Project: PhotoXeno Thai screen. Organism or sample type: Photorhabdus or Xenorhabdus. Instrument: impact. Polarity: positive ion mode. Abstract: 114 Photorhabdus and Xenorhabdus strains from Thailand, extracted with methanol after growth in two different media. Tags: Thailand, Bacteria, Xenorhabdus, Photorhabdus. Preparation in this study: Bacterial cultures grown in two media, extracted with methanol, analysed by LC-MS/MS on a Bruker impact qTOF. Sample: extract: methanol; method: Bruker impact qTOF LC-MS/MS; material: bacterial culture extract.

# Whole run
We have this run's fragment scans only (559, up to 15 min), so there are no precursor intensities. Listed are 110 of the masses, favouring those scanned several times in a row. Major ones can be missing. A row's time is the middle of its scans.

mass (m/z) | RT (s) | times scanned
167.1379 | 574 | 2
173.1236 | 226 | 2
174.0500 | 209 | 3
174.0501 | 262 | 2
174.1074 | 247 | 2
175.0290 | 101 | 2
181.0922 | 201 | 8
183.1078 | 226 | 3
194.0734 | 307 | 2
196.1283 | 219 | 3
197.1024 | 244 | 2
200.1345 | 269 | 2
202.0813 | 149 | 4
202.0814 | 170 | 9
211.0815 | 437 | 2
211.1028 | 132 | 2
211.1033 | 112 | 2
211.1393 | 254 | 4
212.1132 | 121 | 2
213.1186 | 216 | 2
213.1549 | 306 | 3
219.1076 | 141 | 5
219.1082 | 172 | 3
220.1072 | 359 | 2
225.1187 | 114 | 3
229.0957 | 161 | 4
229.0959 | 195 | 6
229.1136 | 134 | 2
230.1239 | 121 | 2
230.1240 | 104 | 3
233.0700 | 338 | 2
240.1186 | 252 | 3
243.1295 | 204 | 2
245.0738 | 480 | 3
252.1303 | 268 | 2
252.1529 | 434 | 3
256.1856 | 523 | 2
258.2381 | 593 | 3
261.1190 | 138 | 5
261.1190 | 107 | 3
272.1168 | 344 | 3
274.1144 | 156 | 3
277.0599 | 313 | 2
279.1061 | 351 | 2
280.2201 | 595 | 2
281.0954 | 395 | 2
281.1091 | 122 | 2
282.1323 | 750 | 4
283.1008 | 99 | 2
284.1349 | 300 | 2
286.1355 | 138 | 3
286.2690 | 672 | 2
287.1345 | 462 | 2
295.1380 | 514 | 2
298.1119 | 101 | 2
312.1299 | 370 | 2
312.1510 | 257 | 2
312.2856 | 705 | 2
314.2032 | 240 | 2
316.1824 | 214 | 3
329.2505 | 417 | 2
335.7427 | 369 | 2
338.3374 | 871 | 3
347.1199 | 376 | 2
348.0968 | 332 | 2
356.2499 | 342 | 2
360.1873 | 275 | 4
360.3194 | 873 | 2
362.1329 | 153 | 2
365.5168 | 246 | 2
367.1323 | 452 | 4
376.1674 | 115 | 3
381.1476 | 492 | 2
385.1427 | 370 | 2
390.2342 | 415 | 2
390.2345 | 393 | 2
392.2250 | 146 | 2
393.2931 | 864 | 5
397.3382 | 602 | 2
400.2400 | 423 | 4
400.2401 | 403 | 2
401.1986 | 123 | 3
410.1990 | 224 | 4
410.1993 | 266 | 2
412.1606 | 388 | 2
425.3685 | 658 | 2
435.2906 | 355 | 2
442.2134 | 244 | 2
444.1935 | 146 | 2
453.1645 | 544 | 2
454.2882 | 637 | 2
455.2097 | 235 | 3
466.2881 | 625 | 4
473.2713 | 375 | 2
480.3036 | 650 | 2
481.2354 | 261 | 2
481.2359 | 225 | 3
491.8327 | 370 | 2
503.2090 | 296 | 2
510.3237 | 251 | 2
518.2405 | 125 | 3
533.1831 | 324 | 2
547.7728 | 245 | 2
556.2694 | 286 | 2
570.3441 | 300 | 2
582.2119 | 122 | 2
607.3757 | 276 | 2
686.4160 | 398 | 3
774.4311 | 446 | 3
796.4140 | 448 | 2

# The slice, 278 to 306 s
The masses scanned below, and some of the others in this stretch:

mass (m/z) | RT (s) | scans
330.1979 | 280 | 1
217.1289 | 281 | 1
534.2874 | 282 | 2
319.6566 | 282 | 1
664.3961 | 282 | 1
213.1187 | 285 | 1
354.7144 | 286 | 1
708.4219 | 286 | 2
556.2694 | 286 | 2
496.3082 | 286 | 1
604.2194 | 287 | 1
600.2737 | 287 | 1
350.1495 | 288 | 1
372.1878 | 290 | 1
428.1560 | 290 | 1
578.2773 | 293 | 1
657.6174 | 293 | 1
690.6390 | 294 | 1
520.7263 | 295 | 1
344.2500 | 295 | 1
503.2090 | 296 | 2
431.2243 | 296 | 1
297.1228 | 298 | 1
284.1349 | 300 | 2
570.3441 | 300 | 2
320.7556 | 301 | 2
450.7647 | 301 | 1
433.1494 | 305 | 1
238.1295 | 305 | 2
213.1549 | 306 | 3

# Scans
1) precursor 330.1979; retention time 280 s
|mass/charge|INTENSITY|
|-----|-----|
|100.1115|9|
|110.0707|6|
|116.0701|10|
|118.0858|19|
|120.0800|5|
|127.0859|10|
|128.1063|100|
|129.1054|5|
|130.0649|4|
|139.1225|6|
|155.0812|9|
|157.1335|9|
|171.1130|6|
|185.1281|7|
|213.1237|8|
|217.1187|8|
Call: Fragment formulas: 128.1063 C7H14NO+, 118.0858 C5H12NO2+, 116.0701 C5H10NO2+. Ion formula probably C15H28N3O5+.

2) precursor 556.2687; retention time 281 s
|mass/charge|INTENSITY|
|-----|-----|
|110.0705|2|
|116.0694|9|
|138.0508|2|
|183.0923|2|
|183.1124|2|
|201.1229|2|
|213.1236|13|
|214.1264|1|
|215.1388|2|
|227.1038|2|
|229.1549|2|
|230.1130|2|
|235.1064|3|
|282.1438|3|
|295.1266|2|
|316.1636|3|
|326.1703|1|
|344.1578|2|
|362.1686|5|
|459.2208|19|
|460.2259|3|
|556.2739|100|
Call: Assigned product ions: 116.0694 C5H10NO2+, 110.0705 C5H8N3+. C26H39N5NaO7+; most likely C26H39N5O7 as [M+Na]+. No structure assigned.

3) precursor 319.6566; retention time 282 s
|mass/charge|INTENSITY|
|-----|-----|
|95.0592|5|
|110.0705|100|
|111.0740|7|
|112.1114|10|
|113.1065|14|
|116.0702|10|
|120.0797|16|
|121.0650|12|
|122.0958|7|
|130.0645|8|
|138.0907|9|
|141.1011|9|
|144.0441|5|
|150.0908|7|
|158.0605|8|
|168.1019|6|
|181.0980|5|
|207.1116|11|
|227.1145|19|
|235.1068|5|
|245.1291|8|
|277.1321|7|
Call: Fragments with one fitting formula: 116.0702 C5H10NO2+, 113.1065 C6H13N2+, 112.1114 C7H14N+.

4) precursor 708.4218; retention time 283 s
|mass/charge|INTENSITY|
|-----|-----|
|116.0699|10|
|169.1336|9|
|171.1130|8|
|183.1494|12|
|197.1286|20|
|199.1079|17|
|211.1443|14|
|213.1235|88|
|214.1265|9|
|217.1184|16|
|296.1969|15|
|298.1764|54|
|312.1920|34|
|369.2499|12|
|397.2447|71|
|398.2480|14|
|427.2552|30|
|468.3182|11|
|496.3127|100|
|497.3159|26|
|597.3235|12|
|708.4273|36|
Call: Fragment formulas: 213.1235 C10H17N2O3+, 211.1443 C11H19N2O2+, 199.1079 C9H15N2O3+, 197.1286 C10H17N2O2+. [M+H]+ of C34H57N7O9; probably CC(C)C(NC(=O)C(NC(=O)C1CCCN1C(=O)C(N)C(C)O)C(C)C)C(=O)NC(C(=O)N1CCCC1C(=O)N1CCCC1C(=O)O)C(C)C or a near isomer. Likely class: Polypeptides.

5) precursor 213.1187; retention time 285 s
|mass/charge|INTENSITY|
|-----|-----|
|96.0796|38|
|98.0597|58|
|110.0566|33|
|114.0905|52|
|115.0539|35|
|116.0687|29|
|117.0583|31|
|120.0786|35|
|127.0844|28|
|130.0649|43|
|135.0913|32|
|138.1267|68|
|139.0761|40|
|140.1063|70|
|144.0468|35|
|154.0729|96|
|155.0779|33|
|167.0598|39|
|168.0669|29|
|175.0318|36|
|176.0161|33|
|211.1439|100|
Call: Composition C5H17N4O5+; not identified further. Possibly formed in the source. Much of the strong signal is not assigned to this ion.

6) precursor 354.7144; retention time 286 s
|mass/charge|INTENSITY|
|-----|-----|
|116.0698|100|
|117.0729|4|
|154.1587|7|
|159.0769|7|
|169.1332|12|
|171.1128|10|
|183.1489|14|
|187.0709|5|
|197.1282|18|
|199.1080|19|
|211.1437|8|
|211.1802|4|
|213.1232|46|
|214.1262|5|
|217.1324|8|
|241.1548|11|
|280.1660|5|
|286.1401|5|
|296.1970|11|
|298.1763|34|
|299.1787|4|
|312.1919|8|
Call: Fragments with one fitting formula: 154.1587 C10H20N+, 116.0698 C5H10NO2+.

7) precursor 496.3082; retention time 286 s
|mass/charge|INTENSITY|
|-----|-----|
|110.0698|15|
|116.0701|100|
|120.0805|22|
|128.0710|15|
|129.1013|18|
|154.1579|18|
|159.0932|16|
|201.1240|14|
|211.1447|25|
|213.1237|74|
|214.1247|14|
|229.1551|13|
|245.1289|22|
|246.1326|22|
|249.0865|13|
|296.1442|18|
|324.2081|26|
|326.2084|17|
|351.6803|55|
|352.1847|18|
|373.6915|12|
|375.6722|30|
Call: Fragments with one fitting formula: 154.1579 C10H20N+, 116.0701 C5H10NO2+.

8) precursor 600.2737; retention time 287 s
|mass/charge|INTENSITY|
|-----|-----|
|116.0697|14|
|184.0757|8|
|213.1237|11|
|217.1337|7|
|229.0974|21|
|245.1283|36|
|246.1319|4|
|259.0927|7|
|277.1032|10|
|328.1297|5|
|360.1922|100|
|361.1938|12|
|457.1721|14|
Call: Fragments with one fitting formula: 116.0697 C5H10NO2+. Ranked ion formulas (unconfirmed): C25H47NO13P+ 0.11.

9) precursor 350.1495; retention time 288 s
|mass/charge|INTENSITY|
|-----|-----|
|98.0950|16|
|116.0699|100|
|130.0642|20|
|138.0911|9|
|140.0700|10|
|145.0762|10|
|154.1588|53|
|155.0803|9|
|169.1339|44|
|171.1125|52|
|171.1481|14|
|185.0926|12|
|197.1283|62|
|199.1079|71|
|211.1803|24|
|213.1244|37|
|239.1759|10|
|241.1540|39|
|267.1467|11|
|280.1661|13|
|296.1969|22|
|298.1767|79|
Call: Fragments with one fitting formula: 154.1588 C10H20N+, 116.0699 C5H10NO2+, 98.0950 C6H12N+.

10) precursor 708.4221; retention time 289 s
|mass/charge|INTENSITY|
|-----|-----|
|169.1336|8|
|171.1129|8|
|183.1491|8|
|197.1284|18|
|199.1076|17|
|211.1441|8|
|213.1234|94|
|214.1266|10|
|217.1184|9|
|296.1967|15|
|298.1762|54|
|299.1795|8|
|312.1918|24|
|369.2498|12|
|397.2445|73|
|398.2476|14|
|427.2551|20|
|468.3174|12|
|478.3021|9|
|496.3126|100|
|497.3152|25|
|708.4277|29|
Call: Peaks explained: 213.1234 C10H17N2O3+, 211.1441 C11H19N2O2+, 199.1076 C9H15N2O3+, 197.1284 C10H17N2O2+. [M+H]+ of C34H57N7O9; probably CC(C)C(NC(=O)C(NC(=O)C1CCCN1C(=O)C(N)C(C)O)C(C)C)C(=O)NC(C(=O)N1CCCC1C(=O)N1CCCC1C(=O)O)C(C)C or a near isomer. Likely class: Polypeptides.

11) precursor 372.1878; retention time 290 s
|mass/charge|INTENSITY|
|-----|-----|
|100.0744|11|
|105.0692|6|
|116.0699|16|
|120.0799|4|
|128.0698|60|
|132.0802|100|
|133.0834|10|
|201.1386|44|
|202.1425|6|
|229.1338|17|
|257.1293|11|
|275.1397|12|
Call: Assigned ions: 201.1386 C13H17N2+, 132.0802 C9H10N+, 128.0698 C6H10NO2+. Ion formula probably C20H26N3O4+.

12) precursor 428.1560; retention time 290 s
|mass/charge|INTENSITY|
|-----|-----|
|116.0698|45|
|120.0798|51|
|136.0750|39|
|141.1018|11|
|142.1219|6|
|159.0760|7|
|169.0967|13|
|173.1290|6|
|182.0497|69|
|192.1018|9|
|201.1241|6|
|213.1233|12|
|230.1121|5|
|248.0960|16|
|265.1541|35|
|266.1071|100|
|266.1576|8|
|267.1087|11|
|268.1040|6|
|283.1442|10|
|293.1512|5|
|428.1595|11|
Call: Neutral losses: C6H10O5 to 266.1071, C6H12O6 to 248.0960. Fragments: 169.0967 C8H13N2O2+, 136.0750 C8H10NO+, 116.0698 C5H10NO2+. C17H26N5O6S+; most likely C17H25N5O6S as [M+H]+. No structure assigned.
Structure candidates for C17H25N5O6S [M+H]+, most likely first: CSc1nc(NCC=C(C)COC2OC(CO)C(O)C(O)C2O)c2[nH]cnc2n1 (in silico), p=0.13 | CSc1nc(NCC=C(C)CO)c2ncn(C3OC(CO)C(O)C(O)C3O)c2n1 (in silico), p=0.03 | something else, p=0.84

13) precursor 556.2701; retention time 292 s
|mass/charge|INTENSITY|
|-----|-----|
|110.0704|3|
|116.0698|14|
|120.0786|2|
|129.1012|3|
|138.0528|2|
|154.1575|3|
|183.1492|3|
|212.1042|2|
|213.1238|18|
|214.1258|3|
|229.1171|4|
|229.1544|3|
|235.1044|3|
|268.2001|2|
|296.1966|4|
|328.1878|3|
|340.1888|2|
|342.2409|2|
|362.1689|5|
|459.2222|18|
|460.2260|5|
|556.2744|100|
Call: Fragments: 183.1492 C10H19N2O+, 154.1575 C10H20N+, 129.1012 C6H13N2O+, 116.0698 C5H10NO2+. C26H39N5NaO7+; most likely C26H39N5O7 as [M+Na]+. No structure assigned.

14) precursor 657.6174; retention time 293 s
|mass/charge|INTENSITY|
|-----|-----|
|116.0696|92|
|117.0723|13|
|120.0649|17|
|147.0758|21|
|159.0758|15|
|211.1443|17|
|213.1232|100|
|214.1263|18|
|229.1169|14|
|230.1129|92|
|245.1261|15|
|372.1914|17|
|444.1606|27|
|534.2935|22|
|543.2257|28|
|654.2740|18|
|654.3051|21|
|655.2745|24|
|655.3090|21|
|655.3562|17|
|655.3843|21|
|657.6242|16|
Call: Fragments with one fitting formula: 116.0696 C5H10NO2+.

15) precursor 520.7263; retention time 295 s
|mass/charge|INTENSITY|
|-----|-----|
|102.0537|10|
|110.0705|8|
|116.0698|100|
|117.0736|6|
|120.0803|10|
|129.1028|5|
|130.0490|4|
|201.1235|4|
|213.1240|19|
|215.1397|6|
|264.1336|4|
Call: Fragments with one fitting formula: 116.0698 C5H10NO2+, 102.0537 C4H8NO2+.

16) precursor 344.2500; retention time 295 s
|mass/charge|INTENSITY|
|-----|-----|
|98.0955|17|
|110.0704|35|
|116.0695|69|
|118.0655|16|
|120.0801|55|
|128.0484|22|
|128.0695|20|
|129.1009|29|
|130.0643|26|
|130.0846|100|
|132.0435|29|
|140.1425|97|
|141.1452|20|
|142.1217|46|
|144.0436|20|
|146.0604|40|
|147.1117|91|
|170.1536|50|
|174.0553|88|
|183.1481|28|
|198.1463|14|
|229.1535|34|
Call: Ion formula probably C17H34N3O4+. This scan alone may not settle the call.

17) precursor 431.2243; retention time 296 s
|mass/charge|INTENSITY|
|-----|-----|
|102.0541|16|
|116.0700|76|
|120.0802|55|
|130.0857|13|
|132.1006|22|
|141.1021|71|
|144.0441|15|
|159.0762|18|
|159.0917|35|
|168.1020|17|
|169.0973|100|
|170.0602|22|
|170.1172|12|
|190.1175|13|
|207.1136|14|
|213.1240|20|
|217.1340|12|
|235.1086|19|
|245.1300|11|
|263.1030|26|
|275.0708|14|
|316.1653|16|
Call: Assigned ions: 169.0973 C8H13N2O2+, 116.0700 C5H10NO2+. C22H31N4O5+; most likely C22H30N4O5 as [M+H]+. No structure assigned. Likely class: Polypeptides.
Structure candidates for C22H30N4O5 [M+H]+, most likely first: CC(N)C(=O)N1CCCC1C(=O)NC(Cc1ccccc1)C(=O)N1CCCC1C(=O)O (in silico), p=0.08 | CC(NC(=O)C1CCCN1)C(=O)NC(Cc1ccccc1)C(=O)N1CCCC1C(=O)O (in silico), p=0.03 | something else, p=0.89

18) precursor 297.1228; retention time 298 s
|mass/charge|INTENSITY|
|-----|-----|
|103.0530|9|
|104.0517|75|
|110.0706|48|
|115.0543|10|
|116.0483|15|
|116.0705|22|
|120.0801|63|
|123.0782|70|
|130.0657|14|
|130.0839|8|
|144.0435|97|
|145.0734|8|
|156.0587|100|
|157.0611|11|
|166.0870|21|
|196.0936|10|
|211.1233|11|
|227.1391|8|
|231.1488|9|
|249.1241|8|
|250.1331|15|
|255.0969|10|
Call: Neutral losses: C3H2O3 to 211.1233. Fragments with one fitting formula: 116.0705 C5H10NO2+.

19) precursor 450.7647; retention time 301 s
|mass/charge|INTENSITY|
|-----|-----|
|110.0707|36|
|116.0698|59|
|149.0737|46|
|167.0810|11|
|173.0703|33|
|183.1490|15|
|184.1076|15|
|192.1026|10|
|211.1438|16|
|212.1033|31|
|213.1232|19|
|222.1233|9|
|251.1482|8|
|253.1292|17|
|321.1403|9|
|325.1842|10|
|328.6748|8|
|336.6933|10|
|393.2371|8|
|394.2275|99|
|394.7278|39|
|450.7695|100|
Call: Fragments with one fitting formula: 116.0698 C5H10NO2+.

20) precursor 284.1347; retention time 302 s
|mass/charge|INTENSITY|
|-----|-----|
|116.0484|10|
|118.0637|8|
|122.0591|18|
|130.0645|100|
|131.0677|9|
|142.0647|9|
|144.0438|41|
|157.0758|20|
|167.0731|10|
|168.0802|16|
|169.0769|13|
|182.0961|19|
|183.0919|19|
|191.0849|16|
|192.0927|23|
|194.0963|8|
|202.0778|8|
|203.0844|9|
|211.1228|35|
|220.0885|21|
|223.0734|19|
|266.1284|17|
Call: [M+H]+ of C16H17N3O2; probably cyclo(L-Trp-L-Pro), O=C1NC(Cc2c[nH]c3ccccc23)C(=O)N2CCCC12 or a near isomer. This scan alone may not settle the call.

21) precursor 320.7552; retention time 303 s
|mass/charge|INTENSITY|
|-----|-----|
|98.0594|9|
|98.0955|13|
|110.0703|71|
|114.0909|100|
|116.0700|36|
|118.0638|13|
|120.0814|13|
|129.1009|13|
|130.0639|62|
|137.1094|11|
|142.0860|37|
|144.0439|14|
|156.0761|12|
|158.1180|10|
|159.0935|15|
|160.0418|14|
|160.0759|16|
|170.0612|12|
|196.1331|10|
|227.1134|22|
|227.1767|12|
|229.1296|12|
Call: Fragments with one fitting formula: 116.0700 C5H10NO2+, 98.0955 C6H12N+.

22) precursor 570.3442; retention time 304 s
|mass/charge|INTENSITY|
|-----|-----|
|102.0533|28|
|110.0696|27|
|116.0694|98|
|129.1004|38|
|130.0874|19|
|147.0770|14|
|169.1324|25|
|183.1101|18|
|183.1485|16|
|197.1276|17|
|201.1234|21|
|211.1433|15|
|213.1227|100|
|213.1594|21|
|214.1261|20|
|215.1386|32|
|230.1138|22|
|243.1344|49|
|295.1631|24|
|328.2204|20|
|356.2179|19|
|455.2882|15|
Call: C27H48N5O8+; most likely C27H47N5O8 as [M+H]+. No structure assigned. This scan alone may not settle the call.

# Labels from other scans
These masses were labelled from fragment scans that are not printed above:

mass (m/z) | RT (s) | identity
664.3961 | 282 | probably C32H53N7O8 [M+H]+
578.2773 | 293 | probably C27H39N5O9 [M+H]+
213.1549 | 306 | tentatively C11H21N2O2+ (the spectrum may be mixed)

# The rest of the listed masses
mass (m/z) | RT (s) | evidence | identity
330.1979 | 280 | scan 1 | tentatively C15H28N3O5+
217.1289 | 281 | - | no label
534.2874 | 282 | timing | probably [M+H]+ of the molecule that gives 556.2694 (C26H39N5O7)
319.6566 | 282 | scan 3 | no label
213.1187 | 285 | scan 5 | probably C5H17N4O5+ (the spectrum may be mixed)
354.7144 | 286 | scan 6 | no label
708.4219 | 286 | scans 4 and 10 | likely CC(C)C(NC(=O)C(NC(=O)C1CCCN1C(=O)C(N)C(C)O)C(C)C)C(=O)NC(C(=O)N1CCCC1C(=O)N1CCCC1C(=O)O)C(C)C or an isomer, C34H57N7O9 [M+H]+
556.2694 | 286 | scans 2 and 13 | probably C26H39N5O7 [M+Na]+
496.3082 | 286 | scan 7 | no label
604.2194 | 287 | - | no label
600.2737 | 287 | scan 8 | no label
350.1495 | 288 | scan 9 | no label
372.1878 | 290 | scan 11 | tentatively C20H26N3O4+
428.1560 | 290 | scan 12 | probably C17H25N5O6S [M+H]+
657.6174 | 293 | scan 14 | no label
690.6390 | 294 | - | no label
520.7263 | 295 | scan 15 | no label
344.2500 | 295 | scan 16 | tentatively C17H34N3O4+
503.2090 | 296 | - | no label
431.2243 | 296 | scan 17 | probably C22H30N4O5 [M+H]+
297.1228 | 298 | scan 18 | no label
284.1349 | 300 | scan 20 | likely cyclo(L-Trp-L-Pro) or an isomer, C16H17N3O2 [M+H]+
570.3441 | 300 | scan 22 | probably C27H47N5O8 [M+H]+
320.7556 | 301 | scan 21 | no label
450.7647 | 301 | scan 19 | no label
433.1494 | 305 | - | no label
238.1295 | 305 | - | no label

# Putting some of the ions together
- At 286 s, 2 masses probably come from one molecule, C26H39N5O7: 556.2694 [M+Na]+ and 534.2874 [M+H]+.